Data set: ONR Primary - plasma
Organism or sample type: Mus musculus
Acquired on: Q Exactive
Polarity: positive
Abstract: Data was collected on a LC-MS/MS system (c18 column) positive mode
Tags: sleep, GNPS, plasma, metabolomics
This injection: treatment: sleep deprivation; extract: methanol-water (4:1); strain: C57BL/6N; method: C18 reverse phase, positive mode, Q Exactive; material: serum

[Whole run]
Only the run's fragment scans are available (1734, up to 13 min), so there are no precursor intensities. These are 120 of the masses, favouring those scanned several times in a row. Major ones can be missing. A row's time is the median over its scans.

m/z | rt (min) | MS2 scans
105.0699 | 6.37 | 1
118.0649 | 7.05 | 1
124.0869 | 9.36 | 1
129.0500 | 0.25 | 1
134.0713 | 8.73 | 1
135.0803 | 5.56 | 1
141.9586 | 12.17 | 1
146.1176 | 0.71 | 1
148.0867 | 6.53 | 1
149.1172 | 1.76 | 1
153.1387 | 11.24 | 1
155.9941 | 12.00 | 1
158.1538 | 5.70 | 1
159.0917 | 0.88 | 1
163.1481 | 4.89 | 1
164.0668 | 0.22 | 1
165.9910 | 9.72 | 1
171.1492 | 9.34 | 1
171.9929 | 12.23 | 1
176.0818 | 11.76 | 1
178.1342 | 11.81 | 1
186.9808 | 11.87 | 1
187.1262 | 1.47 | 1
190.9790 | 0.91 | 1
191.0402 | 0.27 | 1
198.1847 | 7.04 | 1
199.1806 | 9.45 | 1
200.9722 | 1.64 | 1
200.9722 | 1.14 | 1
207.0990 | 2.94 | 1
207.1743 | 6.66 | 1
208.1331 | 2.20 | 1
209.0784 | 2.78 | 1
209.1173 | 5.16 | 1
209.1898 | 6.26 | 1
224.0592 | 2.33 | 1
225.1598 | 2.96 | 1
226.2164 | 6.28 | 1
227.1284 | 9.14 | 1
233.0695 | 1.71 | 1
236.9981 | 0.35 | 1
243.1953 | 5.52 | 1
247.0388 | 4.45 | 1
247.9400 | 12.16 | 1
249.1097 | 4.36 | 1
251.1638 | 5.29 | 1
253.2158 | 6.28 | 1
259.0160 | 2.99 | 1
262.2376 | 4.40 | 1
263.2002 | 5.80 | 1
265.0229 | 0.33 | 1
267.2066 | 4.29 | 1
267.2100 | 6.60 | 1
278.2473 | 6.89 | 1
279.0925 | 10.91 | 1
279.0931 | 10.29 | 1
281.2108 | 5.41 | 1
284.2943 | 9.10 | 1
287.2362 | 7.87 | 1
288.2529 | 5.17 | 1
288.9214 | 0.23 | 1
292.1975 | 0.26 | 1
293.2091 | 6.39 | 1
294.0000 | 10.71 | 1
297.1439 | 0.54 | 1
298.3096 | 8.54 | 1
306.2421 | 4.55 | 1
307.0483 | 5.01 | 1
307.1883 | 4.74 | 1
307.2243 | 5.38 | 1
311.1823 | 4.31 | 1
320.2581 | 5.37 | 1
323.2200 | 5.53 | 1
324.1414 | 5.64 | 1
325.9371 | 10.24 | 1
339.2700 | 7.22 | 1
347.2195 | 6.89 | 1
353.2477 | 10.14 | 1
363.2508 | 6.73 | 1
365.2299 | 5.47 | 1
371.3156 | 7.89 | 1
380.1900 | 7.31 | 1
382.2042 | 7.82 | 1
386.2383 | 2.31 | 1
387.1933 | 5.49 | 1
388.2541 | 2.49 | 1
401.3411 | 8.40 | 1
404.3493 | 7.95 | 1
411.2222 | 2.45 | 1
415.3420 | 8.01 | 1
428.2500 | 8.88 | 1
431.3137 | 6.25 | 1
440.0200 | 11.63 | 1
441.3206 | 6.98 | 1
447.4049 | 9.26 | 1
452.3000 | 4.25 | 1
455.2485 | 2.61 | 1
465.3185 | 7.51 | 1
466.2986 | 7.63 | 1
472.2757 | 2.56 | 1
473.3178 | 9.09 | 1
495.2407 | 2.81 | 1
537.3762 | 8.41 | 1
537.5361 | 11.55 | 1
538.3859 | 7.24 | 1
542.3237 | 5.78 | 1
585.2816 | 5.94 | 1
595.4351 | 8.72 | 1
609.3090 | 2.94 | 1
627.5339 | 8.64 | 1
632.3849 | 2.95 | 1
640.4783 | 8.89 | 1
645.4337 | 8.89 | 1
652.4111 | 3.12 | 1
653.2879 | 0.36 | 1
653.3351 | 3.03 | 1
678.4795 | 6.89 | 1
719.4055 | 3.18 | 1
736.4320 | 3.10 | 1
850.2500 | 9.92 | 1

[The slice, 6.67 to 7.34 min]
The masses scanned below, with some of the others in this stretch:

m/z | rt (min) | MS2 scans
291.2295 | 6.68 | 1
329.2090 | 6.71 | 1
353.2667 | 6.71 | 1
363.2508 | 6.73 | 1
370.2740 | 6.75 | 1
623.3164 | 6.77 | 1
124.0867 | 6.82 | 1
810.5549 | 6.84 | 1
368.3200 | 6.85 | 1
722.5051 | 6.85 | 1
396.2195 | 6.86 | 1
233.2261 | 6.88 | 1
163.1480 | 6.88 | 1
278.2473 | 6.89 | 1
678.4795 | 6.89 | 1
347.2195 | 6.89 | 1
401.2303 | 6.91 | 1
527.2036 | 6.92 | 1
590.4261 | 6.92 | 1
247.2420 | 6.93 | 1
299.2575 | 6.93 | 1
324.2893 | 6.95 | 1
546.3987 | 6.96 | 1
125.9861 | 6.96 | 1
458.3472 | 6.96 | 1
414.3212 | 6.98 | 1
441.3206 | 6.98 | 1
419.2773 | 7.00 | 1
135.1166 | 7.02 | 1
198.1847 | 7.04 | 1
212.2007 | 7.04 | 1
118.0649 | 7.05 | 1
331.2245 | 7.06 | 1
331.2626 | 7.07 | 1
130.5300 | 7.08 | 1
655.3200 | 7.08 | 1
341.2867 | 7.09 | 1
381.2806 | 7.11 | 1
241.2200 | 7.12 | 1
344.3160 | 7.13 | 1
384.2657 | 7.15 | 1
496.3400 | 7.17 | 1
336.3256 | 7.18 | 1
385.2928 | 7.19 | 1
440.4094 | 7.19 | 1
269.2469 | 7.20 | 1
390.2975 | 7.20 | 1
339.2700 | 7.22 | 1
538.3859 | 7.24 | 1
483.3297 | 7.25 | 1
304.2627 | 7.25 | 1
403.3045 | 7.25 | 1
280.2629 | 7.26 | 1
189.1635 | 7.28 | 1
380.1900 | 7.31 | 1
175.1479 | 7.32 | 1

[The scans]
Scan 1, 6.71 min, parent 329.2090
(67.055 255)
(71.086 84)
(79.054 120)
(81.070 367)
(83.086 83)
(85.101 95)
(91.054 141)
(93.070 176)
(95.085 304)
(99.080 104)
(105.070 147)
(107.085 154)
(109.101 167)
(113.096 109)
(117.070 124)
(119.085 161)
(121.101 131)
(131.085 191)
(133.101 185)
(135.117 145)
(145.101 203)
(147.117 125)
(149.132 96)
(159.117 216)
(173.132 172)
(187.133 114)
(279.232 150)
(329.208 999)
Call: Ion formula probably C19H30NaO3+. This ion alone may not settle the call.
Annotated peaks: 329.208 C19H30NaO3+ precursor | 187.133 C10H19O3+ | 173.132 C13H17+ | 159.117 C12H15+ | 149.132 C11H17+ | 147.117 C11H15+ | 145.101 C11H13+ | 135.117 C10H15+ | 133.101 C10H13+ | 131.085 C10H11+ | 121.101 C9H13+ | 119.085 C9H11+ | 117.070 C9H9+ | 113.096 C7H13O+ | 109.101 C8H13+ | 107.085 C8H11+ | 105.070 C8H9+ | 99.080 C6H11O+ | 95.085 C7H11+ | 93.070 C7H9+ | 91.054 C7H7+ | 85.101 C6H13+ | 83.086 C6H11+ | 81.070 C6H9+ | 79.054 C6H7+ | 71.086 C5H11+ | 67.055 C5H7+

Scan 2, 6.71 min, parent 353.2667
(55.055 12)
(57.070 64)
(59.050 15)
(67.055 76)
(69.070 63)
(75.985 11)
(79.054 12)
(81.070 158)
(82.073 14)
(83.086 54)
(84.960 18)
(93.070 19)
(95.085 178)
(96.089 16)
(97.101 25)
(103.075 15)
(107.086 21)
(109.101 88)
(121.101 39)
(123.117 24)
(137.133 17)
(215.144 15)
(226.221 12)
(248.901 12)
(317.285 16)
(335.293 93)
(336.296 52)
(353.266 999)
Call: Low-mass fragments fit 137.133 C10H17+, 123.117 C9H15+, 121.101 C9H13+, 109.101 C8H13+, 107.086 C8H11+, 103.075 C5H11O2+, 97.101 C7H13+, 95.085 C7H11+, 93.070 C7H9+, 83.086 C6H11+, 81.070 C6H9+, 79.054 C6H7+, 69.070 C5H9+, 67.055 C5H7+, 59.050 C3H7O+, 57.070 C4H9+, 55.055 C4H7+.

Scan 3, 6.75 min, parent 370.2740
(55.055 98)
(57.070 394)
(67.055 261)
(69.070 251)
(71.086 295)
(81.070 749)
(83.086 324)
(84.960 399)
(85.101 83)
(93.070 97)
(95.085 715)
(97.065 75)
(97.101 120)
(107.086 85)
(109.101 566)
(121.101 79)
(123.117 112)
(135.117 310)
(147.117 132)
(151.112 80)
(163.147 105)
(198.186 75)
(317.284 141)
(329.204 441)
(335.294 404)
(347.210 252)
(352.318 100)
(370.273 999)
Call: Ion formula probably C24H36NO2+. This ion alone may not settle the call.
Annotated peaks: 370.273 C24H36NO2+ precursor | 151.112 C10H15O+ | 147.117 C11H15+ | 135.117 C10H15+ | 123.117 C9H15+ | 121.101 C9H13+ | 109.101 C8H13+ | 107.086 C8H11+ | 97.101 C7H13+ | 97.065 C6H9O+ | 95.085 C7H11+ | 93.070 C7H9+ | 85.101 C6H13+ | 83.086 C6H11+ | 81.070 C6H9+ | 71.086 C5H11+ | 69.070 C5H9+ | 67.055 C5H7+ | 57.070 C4H9+ | 55.055 C4H7+

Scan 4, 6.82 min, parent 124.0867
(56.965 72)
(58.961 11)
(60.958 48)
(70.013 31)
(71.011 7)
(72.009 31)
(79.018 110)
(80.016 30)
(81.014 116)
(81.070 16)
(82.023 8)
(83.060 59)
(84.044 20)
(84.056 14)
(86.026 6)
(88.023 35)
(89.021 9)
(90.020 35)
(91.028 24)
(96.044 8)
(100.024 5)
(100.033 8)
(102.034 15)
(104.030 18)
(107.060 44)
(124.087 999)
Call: Ion formula probably C6H10N3+.

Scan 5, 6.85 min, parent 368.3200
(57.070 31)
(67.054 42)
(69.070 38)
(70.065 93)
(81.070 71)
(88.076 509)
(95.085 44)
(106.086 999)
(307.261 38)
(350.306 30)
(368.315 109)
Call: Low-mass fragments fit 106.086 C4H12NO2+, 88.076 C4H10NO+, 81.070 C6H9+, 70.065 C4H8N+.

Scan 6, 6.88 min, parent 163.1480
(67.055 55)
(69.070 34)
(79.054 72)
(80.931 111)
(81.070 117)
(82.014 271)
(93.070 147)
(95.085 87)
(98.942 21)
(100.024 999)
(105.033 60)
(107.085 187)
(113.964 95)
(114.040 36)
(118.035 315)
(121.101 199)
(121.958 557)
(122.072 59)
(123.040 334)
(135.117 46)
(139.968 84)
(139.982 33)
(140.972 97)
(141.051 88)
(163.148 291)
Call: The ion is C12H19+. This scan alone may not settle the call. Some main peaks are unassigned, so the spectrum may be mixed.

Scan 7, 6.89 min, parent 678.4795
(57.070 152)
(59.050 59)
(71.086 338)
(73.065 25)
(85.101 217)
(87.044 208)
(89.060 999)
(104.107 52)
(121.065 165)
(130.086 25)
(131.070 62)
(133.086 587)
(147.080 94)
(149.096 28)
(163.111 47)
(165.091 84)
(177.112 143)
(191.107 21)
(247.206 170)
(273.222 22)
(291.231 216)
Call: C35H68NO11+; most likely C35H64O11 as [M+NH4]+. No structure assigned.
Ranked candidates for C35H64O11 [M+NH4]+: CCCCCCCCCc1ccc(OCCOCCOCCOCCOCCOCCOCCOCCOCCOCCO)cc1, p=0.29 | CCCCCCC(C)(C)c1ccc(OCCOCCOCCOCCOCCOCCOCCOCCOCCOCCO)cc1, p=0.14 | CC(C)C(C)CC(C)(C)c1ccc(OCCOCCOCCOCCOCCOCCOCCOCCOCCOCCO)cc1, p=0.06 | CC(C)CCCCCCc1ccc(OCCOCCOCCOCCOCCOCCOCCOCCOCCOCCO)cc1, p=0.03 | other, p=0.48
Annotated peaks: 291.231 C19H31O2+ | 247.206 C17H27O+ | 177.112 C8H17O4+ | 165.091 C10H13O2+ | 163.111 C11H15O+ | 147.080 C10H11O+ | 133.086 C6H13O3+ | 131.070 C6H11O3+ | 121.065 C8H9O+ | 89.060 C4H9O2+ | 87.044 C4H7O2+ | 85.101 C6H13+ | 71.086 C5H11+ | 59.050 C3H7O+ | 57.070 C4H9+

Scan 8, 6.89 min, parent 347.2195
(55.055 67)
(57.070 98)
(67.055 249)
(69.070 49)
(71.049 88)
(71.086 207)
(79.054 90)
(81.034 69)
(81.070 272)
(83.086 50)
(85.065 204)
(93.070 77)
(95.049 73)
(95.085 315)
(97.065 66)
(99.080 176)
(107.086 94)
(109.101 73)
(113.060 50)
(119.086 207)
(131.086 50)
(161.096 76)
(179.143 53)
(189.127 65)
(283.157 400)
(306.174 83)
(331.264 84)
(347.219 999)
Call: Ion formula probably C19H32NaO4+. This ion alone may not settle the call.
Annotated peaks: 347.219 C19H32NaO4+ precursor | 189.127 C13H17O+ | 179.143 C12H19O+ | 161.096 C11H13O+ | 131.086 C10H11+ | 119.086 C9H11+ | 113.060 C6H9O2+ | 109.101 C8H13+ | 107.086 C8H11+ | 99.080 C6H11O+ | 97.065 C6H9O+ | 95.085 C7H11+ | 95.049 C6H7O+ | 93.070 C7H9+ | 85.065 C5H9O+ | 83.086 C6H11+ | 81.070 C6H9+ | 81.034 C5H5O+ | 79.054 C6H7+ | 71.086 C5H11+ | 71.049 C4H7O+ | 69.070 C5H9+ | 67.055 C5H7+ | 57.070 C4H9+ | 55.055 C4H7+

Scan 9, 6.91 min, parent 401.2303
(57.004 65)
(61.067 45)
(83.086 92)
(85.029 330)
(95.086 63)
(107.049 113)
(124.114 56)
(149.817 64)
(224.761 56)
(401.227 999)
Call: Low-mass fragments fit 107.049 C7H7O+, 95.086 C7H11+, 85.029 C4H5O2+, 83.086 C6H11+.

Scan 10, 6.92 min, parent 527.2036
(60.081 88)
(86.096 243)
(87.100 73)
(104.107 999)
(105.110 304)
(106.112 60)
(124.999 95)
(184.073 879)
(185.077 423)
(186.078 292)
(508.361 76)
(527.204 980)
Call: Low-mass fragments fit 104.107 C5H14NO+, 86.096 C5H12N+, 60.081 C3H10N+. Often a marker: 104.107 (choline); isomers are possible.

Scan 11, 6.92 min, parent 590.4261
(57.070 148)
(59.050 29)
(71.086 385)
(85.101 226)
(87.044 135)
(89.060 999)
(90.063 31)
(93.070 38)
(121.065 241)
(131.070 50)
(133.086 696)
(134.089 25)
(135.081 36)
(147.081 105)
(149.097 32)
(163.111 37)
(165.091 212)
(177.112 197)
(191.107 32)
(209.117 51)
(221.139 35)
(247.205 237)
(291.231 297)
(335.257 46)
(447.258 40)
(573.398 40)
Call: [M+NH4]+ of C31H56O9; a weak lead is CCCCCCCCCc1ccc(OCCOCCOCCOCCOCCOCCOCCOCCO)cc1 or something close to it.
Ranked candidates for C31H56O9 [M+NH4]+: CCCCCCCCCc1ccc(OCCOCCOCCOCCOCCOCCOCCOCCO)cc1, p=0.30 | CCCCCCC(C)(C)c1ccc(OCCOCCOCCOCCOCCOCCOCCOCCO)cc1, p=0.20 | other, p=0.50
Annotated peaks: 447.258 C22H39O9+ | 291.231 C19H31O2+ | 247.205 C17H27O+ | 209.117 C12H17O3+ | 165.091 C10H13O2+ | 147.081 C10H11O+ | 131.070 C6H11O3+ | 121.065 C8H9O+ | 87.044 C4H7O2+ | 85.101 C6H13+ | 71.086 C5H11+ | 57.070 C4H9+

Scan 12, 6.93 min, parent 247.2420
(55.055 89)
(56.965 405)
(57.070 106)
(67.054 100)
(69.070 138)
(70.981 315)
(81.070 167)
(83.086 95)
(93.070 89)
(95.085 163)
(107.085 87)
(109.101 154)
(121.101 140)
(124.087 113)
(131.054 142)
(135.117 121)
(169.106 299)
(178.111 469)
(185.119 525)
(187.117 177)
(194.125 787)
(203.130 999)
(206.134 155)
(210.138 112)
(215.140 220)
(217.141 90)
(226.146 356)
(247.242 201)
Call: The ion is C18H31+. This scan alone may not settle the call. Some main peaks are unassigned, so the spectrum may be mixed.

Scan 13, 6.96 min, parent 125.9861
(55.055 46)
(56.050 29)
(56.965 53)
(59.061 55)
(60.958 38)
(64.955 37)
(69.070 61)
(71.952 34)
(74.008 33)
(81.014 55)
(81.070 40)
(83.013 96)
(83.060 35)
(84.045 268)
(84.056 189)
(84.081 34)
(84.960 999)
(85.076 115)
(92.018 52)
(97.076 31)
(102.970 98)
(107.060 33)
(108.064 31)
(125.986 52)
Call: Likely inorganic or metal-containing ion. This scan alone may not settle the call.

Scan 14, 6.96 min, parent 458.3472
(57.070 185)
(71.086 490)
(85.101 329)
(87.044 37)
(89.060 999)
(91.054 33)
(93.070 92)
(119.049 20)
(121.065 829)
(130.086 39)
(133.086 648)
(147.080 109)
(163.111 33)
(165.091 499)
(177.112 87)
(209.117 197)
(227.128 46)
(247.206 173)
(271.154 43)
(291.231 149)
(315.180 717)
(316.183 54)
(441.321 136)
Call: C25H48NO6+; most likely C25H44O6 as [M+NH4]+. No structure assigned.
Ranked candidates for C25H44O6 [M+NH4]+: CCCCCCC(C)(C)c1ccc(OCCOCCOCCOCCOCCO)cc1, p=0.28 | CCCCCCCCCc1ccc(OCCOCCOCCOCCOCCO)cc1, p=0.14 | other, p=0.58
Annotated peaks: 441.321 C25H45O6+ | 315.180 C16H27O6+ | 271.154 C14H23O5+ | 247.206 C17H27O+ | 227.128 C12H19O4+ | 209.117 C12H17O3+ | 165.091 C10H13O2+ | 147.080 C10H11O+ | 121.065 C8H9O+ | 93.070 C7H9+ | 85.101 C6H13+ | 71.086 C5H11+ | 57.070 C4H9+

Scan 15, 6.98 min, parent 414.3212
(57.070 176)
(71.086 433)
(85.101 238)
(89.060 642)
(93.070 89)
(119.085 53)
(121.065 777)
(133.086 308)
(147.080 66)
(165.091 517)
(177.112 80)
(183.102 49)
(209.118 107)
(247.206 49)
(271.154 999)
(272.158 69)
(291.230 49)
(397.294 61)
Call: [M+NH4]+ of C23H40O5; a weak lead is nonoxynol 4, CCCCCCCCCc1ccc(OCCOCCOCCOCCO)cc1 or something close to it.
Annotated peaks: 397.294 C23H41O5+ | 271.154 C14H23O5+ | 209.118 C12H17O3+ | 183.102 C10H15O3+ | 165.091 C10H13O2+ | 147.080 C10H11O+ | 121.065 C8H9O+ | 119.085 C9H11+ | 93.070 C7H9+ | 85.101 C6H13+ | 71.086 C5H11+ | 57.070 C4H9+

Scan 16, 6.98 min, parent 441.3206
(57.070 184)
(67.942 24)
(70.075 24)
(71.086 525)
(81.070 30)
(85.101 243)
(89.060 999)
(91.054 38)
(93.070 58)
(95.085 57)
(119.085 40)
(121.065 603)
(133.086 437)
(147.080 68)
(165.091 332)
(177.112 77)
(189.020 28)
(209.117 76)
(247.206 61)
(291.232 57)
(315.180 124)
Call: Appears at about the same time as scan 14, and the two masses fit one molecule, C25H44O6, as [M+NH4]+ there and [M+H]+ here. [M+H]+ of C25H44O6; a weak lead is CCCCCCCCCc1ccc(OCCOCCOCCOCCOCCO)cc1 or something close to it.
Ranked candidates for C25H44O6 [M+H]+: CCCCCCCCCc1ccc(OCCOCCOCCOCCOCCO)cc1, p=0.28 | CCCCCCC(C)(C)c1ccc(OCCOCCOCCOCCOCCO)cc1, p=0.14 | other, p=0.58
Annotated peaks: 315.180 C16H27O6+ | 291.232 C19H31O2+ | 247.206 C17H27O+ | 209.117 C12H17O3+ | 165.091 C10H13O2+ | 147.080 C10H11O+ | 121.065 C8H9O+ | 119.085 C9H11+ | 95.085 C7H11+ | 93.070 C7H9+ | 85.101 C6H13+ | 71.086 C5H11+ | 57.070 C4H9+

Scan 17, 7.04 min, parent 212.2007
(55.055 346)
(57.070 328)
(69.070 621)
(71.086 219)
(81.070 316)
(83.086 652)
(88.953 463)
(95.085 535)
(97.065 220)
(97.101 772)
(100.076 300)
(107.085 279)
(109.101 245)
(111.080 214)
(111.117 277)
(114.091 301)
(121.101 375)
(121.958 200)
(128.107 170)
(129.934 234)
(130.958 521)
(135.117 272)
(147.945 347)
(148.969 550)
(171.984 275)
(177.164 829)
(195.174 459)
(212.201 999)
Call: Tentatively the lipid FA 13:1 amide (C13H25NO, [M+H]+).
Annotated peaks: 212.201 C13H26NO+ precursor | 195.174 C13H23O+ | 177.164 C13H21+ | 135.117 C10H15+ | 128.107 C7H14NO+ | 114.091 C6H12NO+ | 111.117 C8H15+ | 111.080 C7H11O+ | 109.101 C8H13+ | 107.085 C8H11+ | 100.076 C5H10NO+ | 97.101 C7H13+ | 97.065 C6H9O+ | 95.085 C7H11+ | 83.086 C6H11+ | 81.070 C6H9+ | 71.086 C5H11+ | 69.070 C5H9+ | 57.070 C4H9+ | 55.055 C4H7+

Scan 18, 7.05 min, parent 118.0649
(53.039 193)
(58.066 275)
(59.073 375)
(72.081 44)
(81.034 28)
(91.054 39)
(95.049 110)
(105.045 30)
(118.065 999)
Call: The ion is C8H8N+.

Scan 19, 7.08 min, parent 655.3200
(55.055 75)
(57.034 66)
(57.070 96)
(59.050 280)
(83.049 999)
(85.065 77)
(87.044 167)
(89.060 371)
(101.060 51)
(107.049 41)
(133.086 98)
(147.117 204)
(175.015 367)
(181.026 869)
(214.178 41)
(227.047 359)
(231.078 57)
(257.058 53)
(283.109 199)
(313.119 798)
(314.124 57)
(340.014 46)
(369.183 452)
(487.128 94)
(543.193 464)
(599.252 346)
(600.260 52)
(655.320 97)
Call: Low-mass fragments fit 147.117 C11H15+, 133.086 C6H13O3+, 101.060 C5H9O2+, 89.060 C4H9O2+, 87.044 C4H7O2+, 85.065 C5H9O+, 83.049 C5H7O+, 59.050 C3H7O+, 57.070 C4H9+, 57.034 C3H5O+, 55.055 C4H7+. Often a marker: 89.060 (polyethylene glycol unit); isomers are possible.

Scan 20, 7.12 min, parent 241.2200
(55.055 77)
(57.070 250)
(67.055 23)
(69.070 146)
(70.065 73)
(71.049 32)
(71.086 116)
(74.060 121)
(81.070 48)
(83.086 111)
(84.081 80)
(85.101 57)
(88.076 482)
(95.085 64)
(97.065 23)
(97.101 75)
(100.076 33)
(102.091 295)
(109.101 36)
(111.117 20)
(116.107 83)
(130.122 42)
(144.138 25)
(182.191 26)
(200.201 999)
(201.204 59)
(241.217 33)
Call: Not annotated.

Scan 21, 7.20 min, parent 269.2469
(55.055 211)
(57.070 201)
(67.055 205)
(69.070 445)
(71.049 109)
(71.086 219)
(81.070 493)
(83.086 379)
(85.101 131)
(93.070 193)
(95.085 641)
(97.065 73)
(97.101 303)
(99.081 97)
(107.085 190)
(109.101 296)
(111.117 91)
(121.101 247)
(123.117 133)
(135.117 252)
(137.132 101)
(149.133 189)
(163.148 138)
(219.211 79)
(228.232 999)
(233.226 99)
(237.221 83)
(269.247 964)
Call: The ion is C17H33O2+.
Annotated peaks: 269.247 C17H33O2+ precursor | 237.221 C16H29O+ | 233.226 C17H29+ | 219.211 C16H27+ | 137.132 C10H17+ | 135.117 C10H15+ | 123.117 C9H15+ | 121.101 C9H13+ | 111.117 C8H15+ | 109.101 C8H13+ | 107.085 C8H11+ | 99.081 C6H11O+ | 97.101 C7H13+ | 97.065 C6H9O+ | 95.085 C7H11+ | 93.070 C7H9+ | 85.101 C6H13+ | 83.086 C6H11+ | 81.070 C6H9+ | 71.086 C5H11+ | 71.049 C4H7O+ | 69.070 C5H9+ | 67.055 C5H7+ | 57.070 C4H9+ | 55.055 C4H7+

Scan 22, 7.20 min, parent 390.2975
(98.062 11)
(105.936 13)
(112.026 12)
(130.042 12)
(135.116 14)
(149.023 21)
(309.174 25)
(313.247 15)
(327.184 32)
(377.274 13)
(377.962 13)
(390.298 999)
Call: The ion is C22H41NNaO3+. This ion alone may not settle the call.

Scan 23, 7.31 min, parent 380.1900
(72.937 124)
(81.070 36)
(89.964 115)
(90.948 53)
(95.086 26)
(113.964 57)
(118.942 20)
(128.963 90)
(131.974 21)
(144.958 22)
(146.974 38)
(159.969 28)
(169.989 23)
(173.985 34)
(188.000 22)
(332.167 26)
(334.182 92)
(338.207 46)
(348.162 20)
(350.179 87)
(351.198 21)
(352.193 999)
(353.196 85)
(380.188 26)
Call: Formula candidates: C20H30NO4S+ 0.19.

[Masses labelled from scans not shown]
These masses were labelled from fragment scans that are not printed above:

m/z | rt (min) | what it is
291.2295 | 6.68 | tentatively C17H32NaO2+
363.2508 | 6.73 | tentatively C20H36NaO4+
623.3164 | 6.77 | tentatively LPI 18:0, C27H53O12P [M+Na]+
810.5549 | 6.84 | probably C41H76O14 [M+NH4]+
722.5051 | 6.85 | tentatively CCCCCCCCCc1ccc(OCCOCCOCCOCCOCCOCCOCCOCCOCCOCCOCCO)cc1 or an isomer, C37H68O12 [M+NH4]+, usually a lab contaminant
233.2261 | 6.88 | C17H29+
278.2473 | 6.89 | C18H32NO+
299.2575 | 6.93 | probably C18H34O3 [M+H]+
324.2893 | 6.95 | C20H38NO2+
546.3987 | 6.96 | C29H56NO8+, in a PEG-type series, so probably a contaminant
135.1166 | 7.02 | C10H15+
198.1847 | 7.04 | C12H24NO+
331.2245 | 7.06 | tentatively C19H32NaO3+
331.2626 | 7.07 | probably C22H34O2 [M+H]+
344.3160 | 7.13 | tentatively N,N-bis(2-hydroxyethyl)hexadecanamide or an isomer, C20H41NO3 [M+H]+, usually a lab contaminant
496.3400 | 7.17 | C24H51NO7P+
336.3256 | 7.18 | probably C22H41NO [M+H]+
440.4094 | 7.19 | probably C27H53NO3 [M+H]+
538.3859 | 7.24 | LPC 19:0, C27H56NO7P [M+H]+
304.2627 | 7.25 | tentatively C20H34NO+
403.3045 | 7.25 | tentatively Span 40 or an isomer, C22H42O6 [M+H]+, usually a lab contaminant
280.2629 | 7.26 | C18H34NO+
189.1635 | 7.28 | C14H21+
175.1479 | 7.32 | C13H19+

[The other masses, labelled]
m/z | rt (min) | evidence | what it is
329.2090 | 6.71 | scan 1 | tentatively C19H30NaO3+
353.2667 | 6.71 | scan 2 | unlabelled
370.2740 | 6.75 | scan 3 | tentatively C24H36NO2+
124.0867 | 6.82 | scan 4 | tentatively C6H10N3+
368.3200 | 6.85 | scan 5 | unlabelled
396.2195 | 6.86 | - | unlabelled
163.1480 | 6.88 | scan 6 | probably C12H19+ (the spectrum may be mixed)
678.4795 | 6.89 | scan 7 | probably C35H64O11 [M+NH4]+, in a PEG-type series, so probably a contaminant
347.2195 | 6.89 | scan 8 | tentatively C19H32NaO4+
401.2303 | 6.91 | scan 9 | unlabelled
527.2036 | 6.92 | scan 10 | unlabelled
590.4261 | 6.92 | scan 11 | tentatively CCCCCCCCCc1ccc(OCCOCCOCCOCCOCCOCCOCCOCCO)cc1 or an isomer, C31H56O9 [M+NH4]+, usually a lab contaminant
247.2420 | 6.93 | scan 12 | probably C18H31+ (the spectrum may be mixed)
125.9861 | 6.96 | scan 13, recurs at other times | probably an inorganic or metal-containing ion (perhaps background, or a peak's tail)
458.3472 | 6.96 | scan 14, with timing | probably [M+NH4]+ of the molecule that gives 441.3206 (tentatively CCCCCCCCCc1ccc(OCCOCCOCCOCCOCCO)cc1 or an isomer), usually a lab contaminant
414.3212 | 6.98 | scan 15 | tentatively nonoxynol 4 or an isomer, C23H40O5 [M+NH4]+, usually a lab contaminant
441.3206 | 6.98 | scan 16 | tentatively CCCCCCCCCc1ccc(OCCOCCOCCOCCOCCO)cc1 or an isomer, C25H44O6 [M+H]+, usually a lab contaminant
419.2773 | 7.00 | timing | probably [M+Na]+ of the molecule that gives 414.3212 (tentatively nonoxynol 4 or an isomer), usually a lab contaminant
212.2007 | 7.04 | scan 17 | tentatively FA 13:1 amide, C13H25NO [M+H]+, usually a lab contaminant
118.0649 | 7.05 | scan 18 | probably C8H8N+
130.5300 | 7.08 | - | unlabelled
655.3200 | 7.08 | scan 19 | unlabelled
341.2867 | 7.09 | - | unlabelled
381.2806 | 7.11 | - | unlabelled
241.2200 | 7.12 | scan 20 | unlabelled
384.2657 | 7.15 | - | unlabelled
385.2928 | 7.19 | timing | probably [M+H-H2O]+ of the molecule that gives 403.3045 (tentatively Span 40 or an isomer), usually a lab contaminant
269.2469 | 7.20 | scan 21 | C17H33O2+
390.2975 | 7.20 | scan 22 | probably C22H41NNaO3+
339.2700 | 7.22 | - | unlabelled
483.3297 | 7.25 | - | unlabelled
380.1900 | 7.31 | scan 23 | unlabelled

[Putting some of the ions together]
- At 6.98 min, 2 masses probably come from one molecule, tentatively nonoxynol 4 or an isomer (C23H40O5), usually a lab contaminant: 414.3212 [M+NH4]+ and 419.2773 [M+Na]+.
- At 6.98 min, 2 masses probably come from one molecule, tentatively CCCCCCCCCc1ccc(OCCOCCOCCOCCOCCO)cc1 or an isomer (C25H44O6), usually a lab contaminant: 441.3206 [M+H]+ and 458.3472 [M+NH4]+.
- At 7.25 min, 2 masses probably come from one molecule, tentatively Span 40 or an isomer (C22H42O6), usually a lab contaminant: 403.3045 [M+H]+ and 385.2928 [M+H-H2O]+.